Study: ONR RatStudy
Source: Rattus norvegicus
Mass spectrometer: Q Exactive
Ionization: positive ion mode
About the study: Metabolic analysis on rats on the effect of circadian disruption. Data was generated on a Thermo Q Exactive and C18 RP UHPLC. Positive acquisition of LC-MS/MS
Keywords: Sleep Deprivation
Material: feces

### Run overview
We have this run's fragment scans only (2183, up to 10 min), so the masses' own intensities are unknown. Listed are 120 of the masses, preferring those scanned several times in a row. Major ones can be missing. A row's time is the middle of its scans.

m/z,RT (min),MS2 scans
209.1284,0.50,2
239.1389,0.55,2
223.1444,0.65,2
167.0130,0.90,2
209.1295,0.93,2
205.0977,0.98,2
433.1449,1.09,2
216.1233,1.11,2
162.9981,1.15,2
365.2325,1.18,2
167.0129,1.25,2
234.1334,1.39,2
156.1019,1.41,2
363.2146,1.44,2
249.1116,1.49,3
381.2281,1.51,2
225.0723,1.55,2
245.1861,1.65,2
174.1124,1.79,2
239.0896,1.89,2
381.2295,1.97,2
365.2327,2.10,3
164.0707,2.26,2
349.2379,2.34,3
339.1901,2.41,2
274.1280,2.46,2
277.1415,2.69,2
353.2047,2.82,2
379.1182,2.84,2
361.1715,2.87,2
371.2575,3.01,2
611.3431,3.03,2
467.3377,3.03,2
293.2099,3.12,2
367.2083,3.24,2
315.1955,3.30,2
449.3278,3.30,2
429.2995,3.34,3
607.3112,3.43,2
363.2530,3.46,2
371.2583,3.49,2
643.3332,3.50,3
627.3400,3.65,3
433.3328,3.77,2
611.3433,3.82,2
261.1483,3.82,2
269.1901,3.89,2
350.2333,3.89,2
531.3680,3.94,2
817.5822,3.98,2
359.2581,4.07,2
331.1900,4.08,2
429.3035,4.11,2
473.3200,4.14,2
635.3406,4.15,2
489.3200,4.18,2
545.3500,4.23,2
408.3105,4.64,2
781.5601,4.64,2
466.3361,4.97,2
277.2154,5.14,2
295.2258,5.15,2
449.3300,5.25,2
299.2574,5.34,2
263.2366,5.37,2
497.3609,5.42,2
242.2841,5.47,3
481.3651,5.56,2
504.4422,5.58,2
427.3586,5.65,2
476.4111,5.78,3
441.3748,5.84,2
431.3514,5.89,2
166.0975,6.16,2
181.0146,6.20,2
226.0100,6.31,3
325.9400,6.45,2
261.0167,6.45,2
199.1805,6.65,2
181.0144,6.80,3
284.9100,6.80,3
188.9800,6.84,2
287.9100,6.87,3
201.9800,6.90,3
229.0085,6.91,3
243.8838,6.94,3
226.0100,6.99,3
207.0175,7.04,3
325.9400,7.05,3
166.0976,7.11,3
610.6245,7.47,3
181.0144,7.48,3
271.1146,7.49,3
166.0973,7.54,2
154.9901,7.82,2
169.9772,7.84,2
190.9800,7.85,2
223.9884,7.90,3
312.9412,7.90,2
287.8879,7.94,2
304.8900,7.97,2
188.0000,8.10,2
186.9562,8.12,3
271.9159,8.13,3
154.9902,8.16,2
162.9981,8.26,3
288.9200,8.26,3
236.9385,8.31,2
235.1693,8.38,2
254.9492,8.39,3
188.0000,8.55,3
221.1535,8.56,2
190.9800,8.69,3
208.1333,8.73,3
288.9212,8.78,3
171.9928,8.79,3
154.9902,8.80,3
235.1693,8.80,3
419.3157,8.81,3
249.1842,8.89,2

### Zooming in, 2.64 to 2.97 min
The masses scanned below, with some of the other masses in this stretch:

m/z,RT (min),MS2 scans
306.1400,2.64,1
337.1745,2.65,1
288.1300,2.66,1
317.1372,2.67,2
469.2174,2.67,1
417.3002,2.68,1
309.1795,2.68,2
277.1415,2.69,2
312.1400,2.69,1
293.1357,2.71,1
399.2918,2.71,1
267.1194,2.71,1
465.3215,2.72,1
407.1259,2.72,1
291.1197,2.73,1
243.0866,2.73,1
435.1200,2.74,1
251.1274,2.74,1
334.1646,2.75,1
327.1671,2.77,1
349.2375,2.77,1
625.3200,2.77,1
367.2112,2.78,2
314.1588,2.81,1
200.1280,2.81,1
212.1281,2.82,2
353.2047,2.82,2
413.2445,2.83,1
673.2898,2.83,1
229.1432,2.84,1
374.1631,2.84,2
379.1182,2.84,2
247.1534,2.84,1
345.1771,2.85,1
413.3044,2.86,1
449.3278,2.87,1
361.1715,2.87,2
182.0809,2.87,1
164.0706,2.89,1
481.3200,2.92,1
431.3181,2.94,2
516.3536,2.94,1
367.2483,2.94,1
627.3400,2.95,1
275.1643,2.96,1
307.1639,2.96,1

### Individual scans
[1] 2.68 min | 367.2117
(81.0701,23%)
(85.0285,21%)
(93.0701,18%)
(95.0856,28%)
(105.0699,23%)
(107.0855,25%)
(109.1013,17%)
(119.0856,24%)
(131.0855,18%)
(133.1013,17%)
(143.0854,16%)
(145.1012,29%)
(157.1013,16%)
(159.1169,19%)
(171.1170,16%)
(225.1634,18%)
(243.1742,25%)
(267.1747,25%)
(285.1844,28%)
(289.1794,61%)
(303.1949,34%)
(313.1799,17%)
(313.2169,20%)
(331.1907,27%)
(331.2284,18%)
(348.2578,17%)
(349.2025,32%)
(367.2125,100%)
Likely formula C20H30O6 ([M+H]+, ion C20H31O6+).
Fragment ions: 81.0701 C6H9+; 85.0285 C4H5O2+; 93.0701 C7H9+; 95.0856 C7H11+; 105.0699 C8H9+; 107.0855 C8H11+; 109.1013 C8H13+; 119.0856 C9H11+; 131.0855 C10H11+; 143.0854 C11H11+; 145.1012 C11H13+; 157.1013 C12H13+; 159.1169 C12H15+; 171.1170 C13H15+ (C7H16O6 lost); 225.1634 C17H21+; 243.1742 C17H23O+ (C3H8O5 lost); 267.1747 C19H23O+; 285.1844 C19H25O2+; 289.1794 C18H25O3+ (C2H6O3 lost); 303.1949 C19H27O3+ (CH2O2 + H2O lost); 313.1799 C20H25O3+ (3 H2O lost); 331.1907 C20H27O4+ (2 H2O lost); 349.2025 C20H29O5+ (H2O lost); 367.2125 precursor

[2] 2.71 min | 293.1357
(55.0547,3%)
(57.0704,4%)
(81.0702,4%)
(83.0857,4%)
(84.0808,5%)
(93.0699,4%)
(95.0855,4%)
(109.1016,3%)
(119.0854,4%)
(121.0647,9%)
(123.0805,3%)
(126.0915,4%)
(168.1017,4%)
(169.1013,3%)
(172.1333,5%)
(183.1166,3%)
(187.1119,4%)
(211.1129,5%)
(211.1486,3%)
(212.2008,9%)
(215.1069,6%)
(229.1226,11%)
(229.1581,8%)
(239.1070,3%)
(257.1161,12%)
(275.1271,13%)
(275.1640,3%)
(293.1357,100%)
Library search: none. No confident formula. Fragments with one fitting formula: 169.1013 C13H13+, 119.0854 C9H11+, 109.1016 C8H13+, 95.0855 C7H11+, 93.0699 C7H9+, 84.0808 C5H10N+, 83.0857 C6H11+, 81.0702 C6H9+, 57.0704 C4H9+, 55.0547 C4H7+.

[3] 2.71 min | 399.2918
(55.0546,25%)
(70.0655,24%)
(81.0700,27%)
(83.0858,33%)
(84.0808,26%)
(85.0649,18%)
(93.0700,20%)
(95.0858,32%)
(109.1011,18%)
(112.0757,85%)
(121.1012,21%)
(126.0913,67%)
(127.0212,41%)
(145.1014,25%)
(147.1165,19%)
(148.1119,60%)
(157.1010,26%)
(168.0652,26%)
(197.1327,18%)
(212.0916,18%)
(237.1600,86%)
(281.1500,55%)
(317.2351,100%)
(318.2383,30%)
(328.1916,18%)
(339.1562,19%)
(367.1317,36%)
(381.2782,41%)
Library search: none. No confident formula. Fragments with one fitting formula: 157.1010 C12H13+, 148.1119 C10H14N+, 147.1165 C11H15+, 145.1014 C11H13+, 109.1011 C8H13+, 95.0858 C7H11+, 93.0700 C7H9+, 84.0808 C5H10N+, 83.0858 C6H11+, 81.0700 C6H9+, 70.0655 C4H8N+, 55.0546 C4H7+.

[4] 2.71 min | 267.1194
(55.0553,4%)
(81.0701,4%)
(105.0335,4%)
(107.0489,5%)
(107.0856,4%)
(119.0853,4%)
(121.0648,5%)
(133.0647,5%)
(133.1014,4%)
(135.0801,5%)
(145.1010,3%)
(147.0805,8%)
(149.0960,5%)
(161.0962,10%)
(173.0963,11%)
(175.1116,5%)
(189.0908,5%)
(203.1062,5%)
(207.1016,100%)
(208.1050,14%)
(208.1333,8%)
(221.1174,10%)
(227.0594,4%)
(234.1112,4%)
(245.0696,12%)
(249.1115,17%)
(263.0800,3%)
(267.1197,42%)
Best ion formula, uncertain: C12H20NaO5+. This scan alone may not settle the call.
Fragment ions: 107.0489 C7H7O+; 121.0648 C8H9O+; 133.0647 C9H9O+; 135.0801 C9H11O+; 147.0805 C10H11O+; 149.0960 C10H13O+; 161.0962 C11H13O+; 173.0963 C12H13O+; 175.1116 C12H15O+; 189.0908 C12H13O2+; 207.1016 C12H15O3+; 267.1197 precursor

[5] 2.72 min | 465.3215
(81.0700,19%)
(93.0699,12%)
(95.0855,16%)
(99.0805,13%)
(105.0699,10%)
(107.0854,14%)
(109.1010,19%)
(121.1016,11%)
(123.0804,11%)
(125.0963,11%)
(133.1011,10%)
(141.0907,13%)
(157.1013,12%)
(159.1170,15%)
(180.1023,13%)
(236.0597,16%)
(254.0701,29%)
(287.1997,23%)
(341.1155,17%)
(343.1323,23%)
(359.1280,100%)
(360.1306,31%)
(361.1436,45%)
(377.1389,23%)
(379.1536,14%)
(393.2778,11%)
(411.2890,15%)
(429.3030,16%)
Best ion formula, uncertain: C27H45O6+.

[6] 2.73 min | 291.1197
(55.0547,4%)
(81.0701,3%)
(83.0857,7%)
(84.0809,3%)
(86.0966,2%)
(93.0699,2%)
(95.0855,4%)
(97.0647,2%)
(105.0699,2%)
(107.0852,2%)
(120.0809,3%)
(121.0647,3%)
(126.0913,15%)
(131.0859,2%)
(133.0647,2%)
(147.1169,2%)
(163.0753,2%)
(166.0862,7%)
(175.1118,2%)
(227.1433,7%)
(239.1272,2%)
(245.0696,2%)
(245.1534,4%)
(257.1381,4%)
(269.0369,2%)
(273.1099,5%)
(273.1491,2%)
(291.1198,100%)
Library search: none. No confident formula. Neutral losses: H2O to 273.1099. Fragments with one fitting formula: 147.1169 C11H15+, 131.0859 C10H11+, 107.0852 C8H11+, 105.0699 C8H9+, 95.0855 C7H11+, 93.0699 C7H9+, 86.0966 C5H12N+, 84.0809 C5H10N+, 83.0857 C6H11+, 81.0701 C6H9+, 55.0547 C4H7+.

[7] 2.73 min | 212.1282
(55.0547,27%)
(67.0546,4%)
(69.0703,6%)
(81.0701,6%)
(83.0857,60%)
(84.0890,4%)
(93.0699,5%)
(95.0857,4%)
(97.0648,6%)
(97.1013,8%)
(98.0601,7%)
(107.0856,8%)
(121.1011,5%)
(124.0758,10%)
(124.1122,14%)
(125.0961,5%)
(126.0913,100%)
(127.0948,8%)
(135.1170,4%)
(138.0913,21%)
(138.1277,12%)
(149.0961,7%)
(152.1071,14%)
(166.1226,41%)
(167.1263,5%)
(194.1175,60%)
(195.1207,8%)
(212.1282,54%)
Likely formula C11H17NO3 ([M+H]+, ion C11H18NO3+).
Fragment ions: 55.0547 C4H7+ (C7H11NO3 lost); 67.0546 C5H7+ (C6H11NO3 lost); 69.0703 C5H9+ (C6H9NO3 lost); 81.0701 C6H9+ (C5H9NO3 lost); 83.0857 C6H11+ (C5H7NO3 lost); 93.0699 C7H9+ (C4H9NO3 lost); 95.0857 C7H11+ (C4H7NO3 lost); 97.0648 C6H9O+ (C5H9NO2 lost); 97.1013 C7H13+ (C4H5NO3 lost); 98.0601 C5H8NO+ (C6H10O2 lost); 107.0856 C8H11+ (C3H7NO3 lost); 124.0758 C7H10NO+ (C4H8O2 lost); 124.1122 C8H14N+ (C3H4O3 lost); 125.0961 C8H13O+ (C3H5NO2 lost); 126.0913 C7H12NO+ (C4H6O2 lost); 135.1170 C10H15+ (CH3NO3 lost); 138.0913 C8H12NO+ (C3H6O2 lost); 138.1277 C9H16N+ (C2H2O3 lost); 149.0961 C10H13O+ (CH5NO2 lost); 152.1071 C9H14NO+ (C2H4O2 lost); 166.1226 C10H16NO+ (CH2O2 lost); 194.1175 C11H16NO2+ (H2O lost); 212.1282 precursor

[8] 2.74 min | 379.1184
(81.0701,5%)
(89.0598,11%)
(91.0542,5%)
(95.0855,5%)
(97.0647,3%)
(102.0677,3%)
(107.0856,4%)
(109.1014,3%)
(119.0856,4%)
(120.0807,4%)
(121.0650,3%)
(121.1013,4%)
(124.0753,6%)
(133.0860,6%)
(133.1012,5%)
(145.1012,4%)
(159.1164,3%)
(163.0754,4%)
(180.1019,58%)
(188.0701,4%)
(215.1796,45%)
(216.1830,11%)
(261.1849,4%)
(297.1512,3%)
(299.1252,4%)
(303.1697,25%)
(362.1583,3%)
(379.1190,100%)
Best ion formula, uncertain: C17H24NaO6S+. This scan alone may not settle the call.

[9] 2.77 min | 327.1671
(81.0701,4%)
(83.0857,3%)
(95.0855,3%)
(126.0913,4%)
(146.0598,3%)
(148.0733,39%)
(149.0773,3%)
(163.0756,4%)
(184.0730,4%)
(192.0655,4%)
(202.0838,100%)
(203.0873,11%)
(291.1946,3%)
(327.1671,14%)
Best ion formula, uncertain: C17H24N2NaO3+.
Fragment ions: 81.0701 C6H9+; 148.0733 C7H11NNaO+ (C10H13NO2 lost); 163.0756 C10H11O2+ (C7H13N2NaO lost); 192.0655 C10H10NO3+ (C7H14NNa lost); 202.0838 C10H13NNaO2+ (C7H11NO lost); 327.1671 precursor

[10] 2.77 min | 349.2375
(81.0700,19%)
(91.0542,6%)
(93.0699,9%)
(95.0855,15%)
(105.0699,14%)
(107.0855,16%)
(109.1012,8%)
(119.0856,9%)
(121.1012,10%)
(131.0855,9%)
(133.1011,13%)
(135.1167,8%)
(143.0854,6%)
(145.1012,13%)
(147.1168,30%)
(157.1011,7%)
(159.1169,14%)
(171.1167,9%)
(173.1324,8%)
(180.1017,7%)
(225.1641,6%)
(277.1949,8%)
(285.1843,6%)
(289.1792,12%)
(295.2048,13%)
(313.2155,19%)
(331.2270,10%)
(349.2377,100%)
Tentatively Alfadolone, CC12CC(=O)C3C(CCC4CC(O)CCC43C)C1CCC2C(=O)CO or a related isomer (C21H32O4, [M+H]+).
Fragment ions: 81.0700 C6H9+; 91.0542 C7H7+; 93.0699 C7H9+; 95.0855 C7H11+; 105.0699 C8H9+; 107.0855 C8H11+; 109.1012 C8H13+; 119.0856 C9H11+; 131.0855 C10H11+; 135.1167 C10H15+; 143.0854 C11H11+; 145.1012 C11H13+; 147.1168 C11H15+; 157.1011 C12H13+ (C9H20O4 lost); 159.1169 C12H15+ (C9H18O4 lost); 171.1167 C13H15+ (C8H18O4 lost); 173.1324 C13H17+ (C8H16O4 lost); 277.1949 C21H25+; 285.1843 C19H25O2+; 289.1792 C18H25O3+ (C3H8O lost); 295.2048 C21H27O+ (3 H2O lost); 313.2155 C21H29O2+ (2 H2O lost); 331.2270 C21H31O3+ (H2O lost); 349.2377 precursor
Possible structures for C21H32O4 [M+H]+ (probability): 45% Alfadolone, CC12CC(=O)C3C(CCC4CC(O)CCC43C)C1CCC2C(=O)CO; 20% CC(=O)C1(O)CCC2C3CCC4CC(O)CCC4(C)C3C(=O)CC21C; 7% CC(=O)C1CCC2C3CCC4CC(O)C(O)CC4(C)C3C(=O)CC12C; 28% none of these

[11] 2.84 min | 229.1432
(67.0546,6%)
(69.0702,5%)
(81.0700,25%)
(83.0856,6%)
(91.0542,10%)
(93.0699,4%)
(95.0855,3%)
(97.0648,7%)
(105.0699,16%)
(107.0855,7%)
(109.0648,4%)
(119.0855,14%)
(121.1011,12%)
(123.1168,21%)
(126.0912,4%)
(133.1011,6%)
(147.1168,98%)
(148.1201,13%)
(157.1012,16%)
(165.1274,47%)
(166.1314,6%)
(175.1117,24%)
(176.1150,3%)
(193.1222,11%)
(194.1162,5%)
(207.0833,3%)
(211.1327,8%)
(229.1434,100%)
Level 3: C12H20O4 | [M+H]+ | FA 12:2;O2 or isomer. Class: fatty acid.
Fragment ions: 67.0546 C5H7+ (C7H14O4 lost); 69.0702 C5H9+ (C7H12O4 lost); 81.0700 C6H9+ (C6H12O4 lost); 83.0856 C6H11+ (C6H10O4 lost); 91.0542 C7H7+; 93.0699 C7H9+ (C5H12O4 lost); 95.0855 C7H11+ (C5H10O4 lost); 97.0648 C6H9O+ (C6H12O3 lost); 105.0699 C8H9+; 107.0855 C8H11+ (C4H10O4 lost); 109.0648 C7H9O+ (C5H12O3 lost); 119.0855 C9H11+; 123.1168 C9H15+ (C3H6O4 lost); 147.1168 C11H15+; 157.1012 C12H13+; 165.1274 C11H17O+ (CH2O2 + H2O lost); 175.1117 C12H15O+ (3 H2O lost); 193.1222 C12H17O2+ (2 H2O lost); 229.1434 precursor

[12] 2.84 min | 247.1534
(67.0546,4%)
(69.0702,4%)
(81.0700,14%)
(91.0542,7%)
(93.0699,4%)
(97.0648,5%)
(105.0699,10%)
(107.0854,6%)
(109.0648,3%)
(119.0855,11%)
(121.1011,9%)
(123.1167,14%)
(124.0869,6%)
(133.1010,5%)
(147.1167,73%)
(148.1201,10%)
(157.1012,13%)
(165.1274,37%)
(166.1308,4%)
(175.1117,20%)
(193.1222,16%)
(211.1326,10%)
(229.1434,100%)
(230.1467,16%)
Likely formula C12H22O5 ([M+H]+, ion C12H23O5+).
Fragment ions: 67.0546 C5H7+ (C7H16O5 lost); 69.0702 C5H9+ (C7H14O5 lost); 81.0700 C6H9+ (C6H14O5 lost); 91.0542 C7H7+; 97.0648 C6H9O+ (C6H14O4 lost); 105.0699 C8H9+; 107.0854 C8H11+; 119.0855 C9H11+; 123.1167 C9H15+ (C3H8O5 lost); 147.1167 C11H15+; 157.1012 C12H13+; 165.1274 C11H17O+; 175.1117 C12H15O+; 193.1222 C12H17O2+ (3 H2O lost); 211.1326 C12H19O3+ (2 H2O lost); 229.1434 C12H21O4+ (H2O lost)
Possible structures for C12H22O5 [M+H]+ (probability): 43% 3-hydroxydodecanedioic acid, O=C(O)CCCCCCCCC(O)CC(=O)O; 8% 6-hydroxydodecanedioic acid, O=C(O)CCCCCC(O)CCCCC(=O)O; 5% 5-hydroxydodecanedioic acid, O=C(O)CCCCCCC(O)CCCC(=O)O; 44% none of these

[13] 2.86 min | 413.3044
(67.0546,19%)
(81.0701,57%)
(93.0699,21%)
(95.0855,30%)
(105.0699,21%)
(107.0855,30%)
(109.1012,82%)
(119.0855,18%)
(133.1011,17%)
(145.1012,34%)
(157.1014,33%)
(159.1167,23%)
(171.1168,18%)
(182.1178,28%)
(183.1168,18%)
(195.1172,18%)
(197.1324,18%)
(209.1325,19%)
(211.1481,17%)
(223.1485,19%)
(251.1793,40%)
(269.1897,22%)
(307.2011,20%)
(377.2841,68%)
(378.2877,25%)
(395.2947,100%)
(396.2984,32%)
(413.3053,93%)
Composition C27H41O3+; not identified further. Likely class: Steroids and steroid derivatives.
Fragment ions: 67.0546 C5H7+; 81.0701 C6H9+; 93.0699 C7H9+; 95.0855 C7H11+; 105.0699 C8H9+; 107.0855 C8H11+; 109.1012 C8H13+; 119.0855 C9H11+; 145.1012 C11H13+; 157.1014 C12H13+; 159.1167 C12H15+; 171.1168 C13H15+; 183.1168 C14H15+; 195.1172 C15H15+; 197.1324 C15H17+; 209.1325 C16H17+; 211.1481 C16H19+; 223.1485 C17H19+ (C10H22O3 lost); 251.1793 C19H23+ (C8H18O3 lost); 269.1897 C19H25O+ (C8H16O2 lost); 377.2841 C27H37O+ (2 H2O lost); 395.2947 C27H39O2+ (H2O lost); 413.3053 precursor

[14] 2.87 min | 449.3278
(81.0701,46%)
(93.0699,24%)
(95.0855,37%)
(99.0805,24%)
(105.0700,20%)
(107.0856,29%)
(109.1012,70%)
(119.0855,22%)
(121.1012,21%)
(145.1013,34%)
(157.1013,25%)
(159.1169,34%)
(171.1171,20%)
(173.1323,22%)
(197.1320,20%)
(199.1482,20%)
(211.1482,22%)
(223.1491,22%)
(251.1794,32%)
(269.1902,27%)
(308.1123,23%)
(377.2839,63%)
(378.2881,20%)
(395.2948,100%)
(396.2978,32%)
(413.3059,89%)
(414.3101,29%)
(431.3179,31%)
Composition C27H45O5+; not identified further. Likely class: Steroids and steroid derivatives.
Fragment ions: 81.0701 C6H9+; 93.0699 C7H9+; 95.0855 C7H11+; 99.0805 C6H11O+; 105.0700 C8H9+; 107.0856 C8H11+; 109.1012 C8H13+; 119.0855 C9H11+; 145.1013 C11H13+; 157.1013 C12H13+; 159.1169 C12H15+; 171.1171 C13H15+; 173.1323 C13H17+; 197.1320 C15H17+; 199.1482 C15H19+; 211.1482 C16H19+; 223.1491 C17H19+; 377.2839 C27H37O+; 395.2948 C27H39O2+ (3 H2O lost); 413.3059 C27H41O3+ (2 H2O lost); 431.3179 C27H43O4+ (H2O lost)

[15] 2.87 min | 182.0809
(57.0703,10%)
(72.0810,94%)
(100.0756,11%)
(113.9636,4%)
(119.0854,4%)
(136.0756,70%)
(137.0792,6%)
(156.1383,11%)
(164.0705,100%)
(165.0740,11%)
Composition C9H12NO3+; not identified further.
Fragment ions: 57.0703 C4H9+ (C5H3NO3 lost); 100.0756 C5H10NO+ (C4H2O2 lost); 136.0756 C8H10NO+ (CH2O2 lost); 164.0705 C9H10NO2+ (H2O lost)

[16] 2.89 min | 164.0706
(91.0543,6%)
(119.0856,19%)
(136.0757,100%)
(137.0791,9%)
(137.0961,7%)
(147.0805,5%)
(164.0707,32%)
Composition C9H10NO2+; not identified further.
Fragment ions: 91.0543 C7H7+ (C2H3NO2 lost); 136.0757 C8H10NO+ (CO lost); 164.0707 precursor
Possible structures for C9H11NO3 [M+H-H2O]+ (probability): 15% Tyrosine, NC(Cc1ccc(O)cc1)C(=O)O; 5% 2-(2-imino-6-oxocyclohexylidene)propanoic acid, CC(C(=O)O)=C1C(=N)CCCC1=O; 4% CC(=O)c1c(CO)cnc(C)c1O; 3% 3-Hydroxyphenylalanine, NC(Cc1cccc(O)c1)C(=O)O; 73% none of these

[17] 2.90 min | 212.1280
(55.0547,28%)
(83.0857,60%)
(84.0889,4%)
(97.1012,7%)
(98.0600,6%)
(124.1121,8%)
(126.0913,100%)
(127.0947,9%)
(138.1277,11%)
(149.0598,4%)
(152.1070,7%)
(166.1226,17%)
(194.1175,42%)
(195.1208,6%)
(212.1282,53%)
Composition C11H18NO3+; not identified further.
Fragment ions: 55.0547 C4H7+ (C7H11NO3 lost); 83.0857 C6H11+ (C5H7NO3 lost); 97.1012 C7H13+ (C4H5NO3 lost); 98.0600 C5H8NO+ (C6H10O2 lost); 124.1121 C8H14N+ (C3H4O3 lost); 126.0913 C7H12NO+ (C4H6O2 lost); 138.1277 C9H16N+ (C2H2O3 lost); 152.1070 C9H14NO+ (C2H4O2 lost); 166.1226 C10H16NO+ (CH2O2 lost); 194.1175 C11H16NO2+ (H2O lost); 212.1282 precursor

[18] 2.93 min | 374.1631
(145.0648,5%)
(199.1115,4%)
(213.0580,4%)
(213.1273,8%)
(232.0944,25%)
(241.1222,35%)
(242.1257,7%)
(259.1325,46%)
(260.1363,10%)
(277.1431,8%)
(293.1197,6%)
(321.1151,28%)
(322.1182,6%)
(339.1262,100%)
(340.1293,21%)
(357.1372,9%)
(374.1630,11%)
Likely formula C17H24O6S ([M+NH4]+, ion C17H28NO6S+).
Fragment ions: 145.0648 C10H9O+; 213.1273 C15H17O+; 241.1222 C16H17O2+; 259.1325 C16H19O3+; 277.1431 C16H21O4+; 293.1197 C16H21O3S+; 321.1151 C17H21O4S+ (2 H2O + NH3 lost); 339.1262 C17H23O5S+ (H2O + NH3 lost); 357.1372 C17H25O6S+ (NH3 lost); 374.1630 precursor

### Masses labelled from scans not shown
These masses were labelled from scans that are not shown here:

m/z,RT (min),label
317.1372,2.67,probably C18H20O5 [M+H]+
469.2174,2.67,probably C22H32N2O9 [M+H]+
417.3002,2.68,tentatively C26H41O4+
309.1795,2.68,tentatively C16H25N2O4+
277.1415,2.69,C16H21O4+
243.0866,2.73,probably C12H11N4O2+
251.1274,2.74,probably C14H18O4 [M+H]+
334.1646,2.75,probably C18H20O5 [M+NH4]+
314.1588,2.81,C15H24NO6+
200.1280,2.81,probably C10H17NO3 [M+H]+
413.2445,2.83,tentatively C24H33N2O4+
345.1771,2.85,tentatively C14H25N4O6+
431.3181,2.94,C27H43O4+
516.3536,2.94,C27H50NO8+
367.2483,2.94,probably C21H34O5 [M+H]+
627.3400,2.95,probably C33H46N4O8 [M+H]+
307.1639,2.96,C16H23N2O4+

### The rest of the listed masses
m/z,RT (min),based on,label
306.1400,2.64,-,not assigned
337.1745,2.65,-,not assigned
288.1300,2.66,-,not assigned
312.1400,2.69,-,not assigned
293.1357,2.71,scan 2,not assigned
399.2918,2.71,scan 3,not assigned
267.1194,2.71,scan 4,tentatively C12H20NaO5+
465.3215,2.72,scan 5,tentatively C27H45O6+
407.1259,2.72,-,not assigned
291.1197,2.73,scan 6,not assigned
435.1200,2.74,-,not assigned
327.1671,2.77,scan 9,tentatively C17H24N2NaO3+
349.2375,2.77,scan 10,"tentatively Alfadolone or an isomer, C21H32O4 [M+H]+"
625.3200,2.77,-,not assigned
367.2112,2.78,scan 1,probably C20H30O6 [M+H]+
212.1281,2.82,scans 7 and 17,probably C11H17NO3 [M+H]+
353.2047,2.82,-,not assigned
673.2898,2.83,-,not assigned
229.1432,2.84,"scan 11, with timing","tentatively FA 12:2;O2 or an isomer, C12H20O4 [M+H]+, though it may just be [M+H-H2O]+ of the molecule that gives 247.1534 (C12H22O5)"
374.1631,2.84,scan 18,probably C17H24O6S [M+NH4]+
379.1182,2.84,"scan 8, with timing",probably [M+Na]+ of the molecule that gives 374.1631 (C17H24O6S)
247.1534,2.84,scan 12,probably C12H22O5 [M+H]+
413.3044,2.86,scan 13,C27H41O3+
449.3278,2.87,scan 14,C27H45O5+
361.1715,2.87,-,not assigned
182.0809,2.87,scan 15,C9H12NO3+
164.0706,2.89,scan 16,C9H10NO2+
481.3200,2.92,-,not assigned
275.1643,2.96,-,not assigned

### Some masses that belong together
- At 2.84 min, 2 masses probably come from one molecule, C17H24O6S: 374.1631 [M+NH4]+ and 379.1182 [M+Na]+.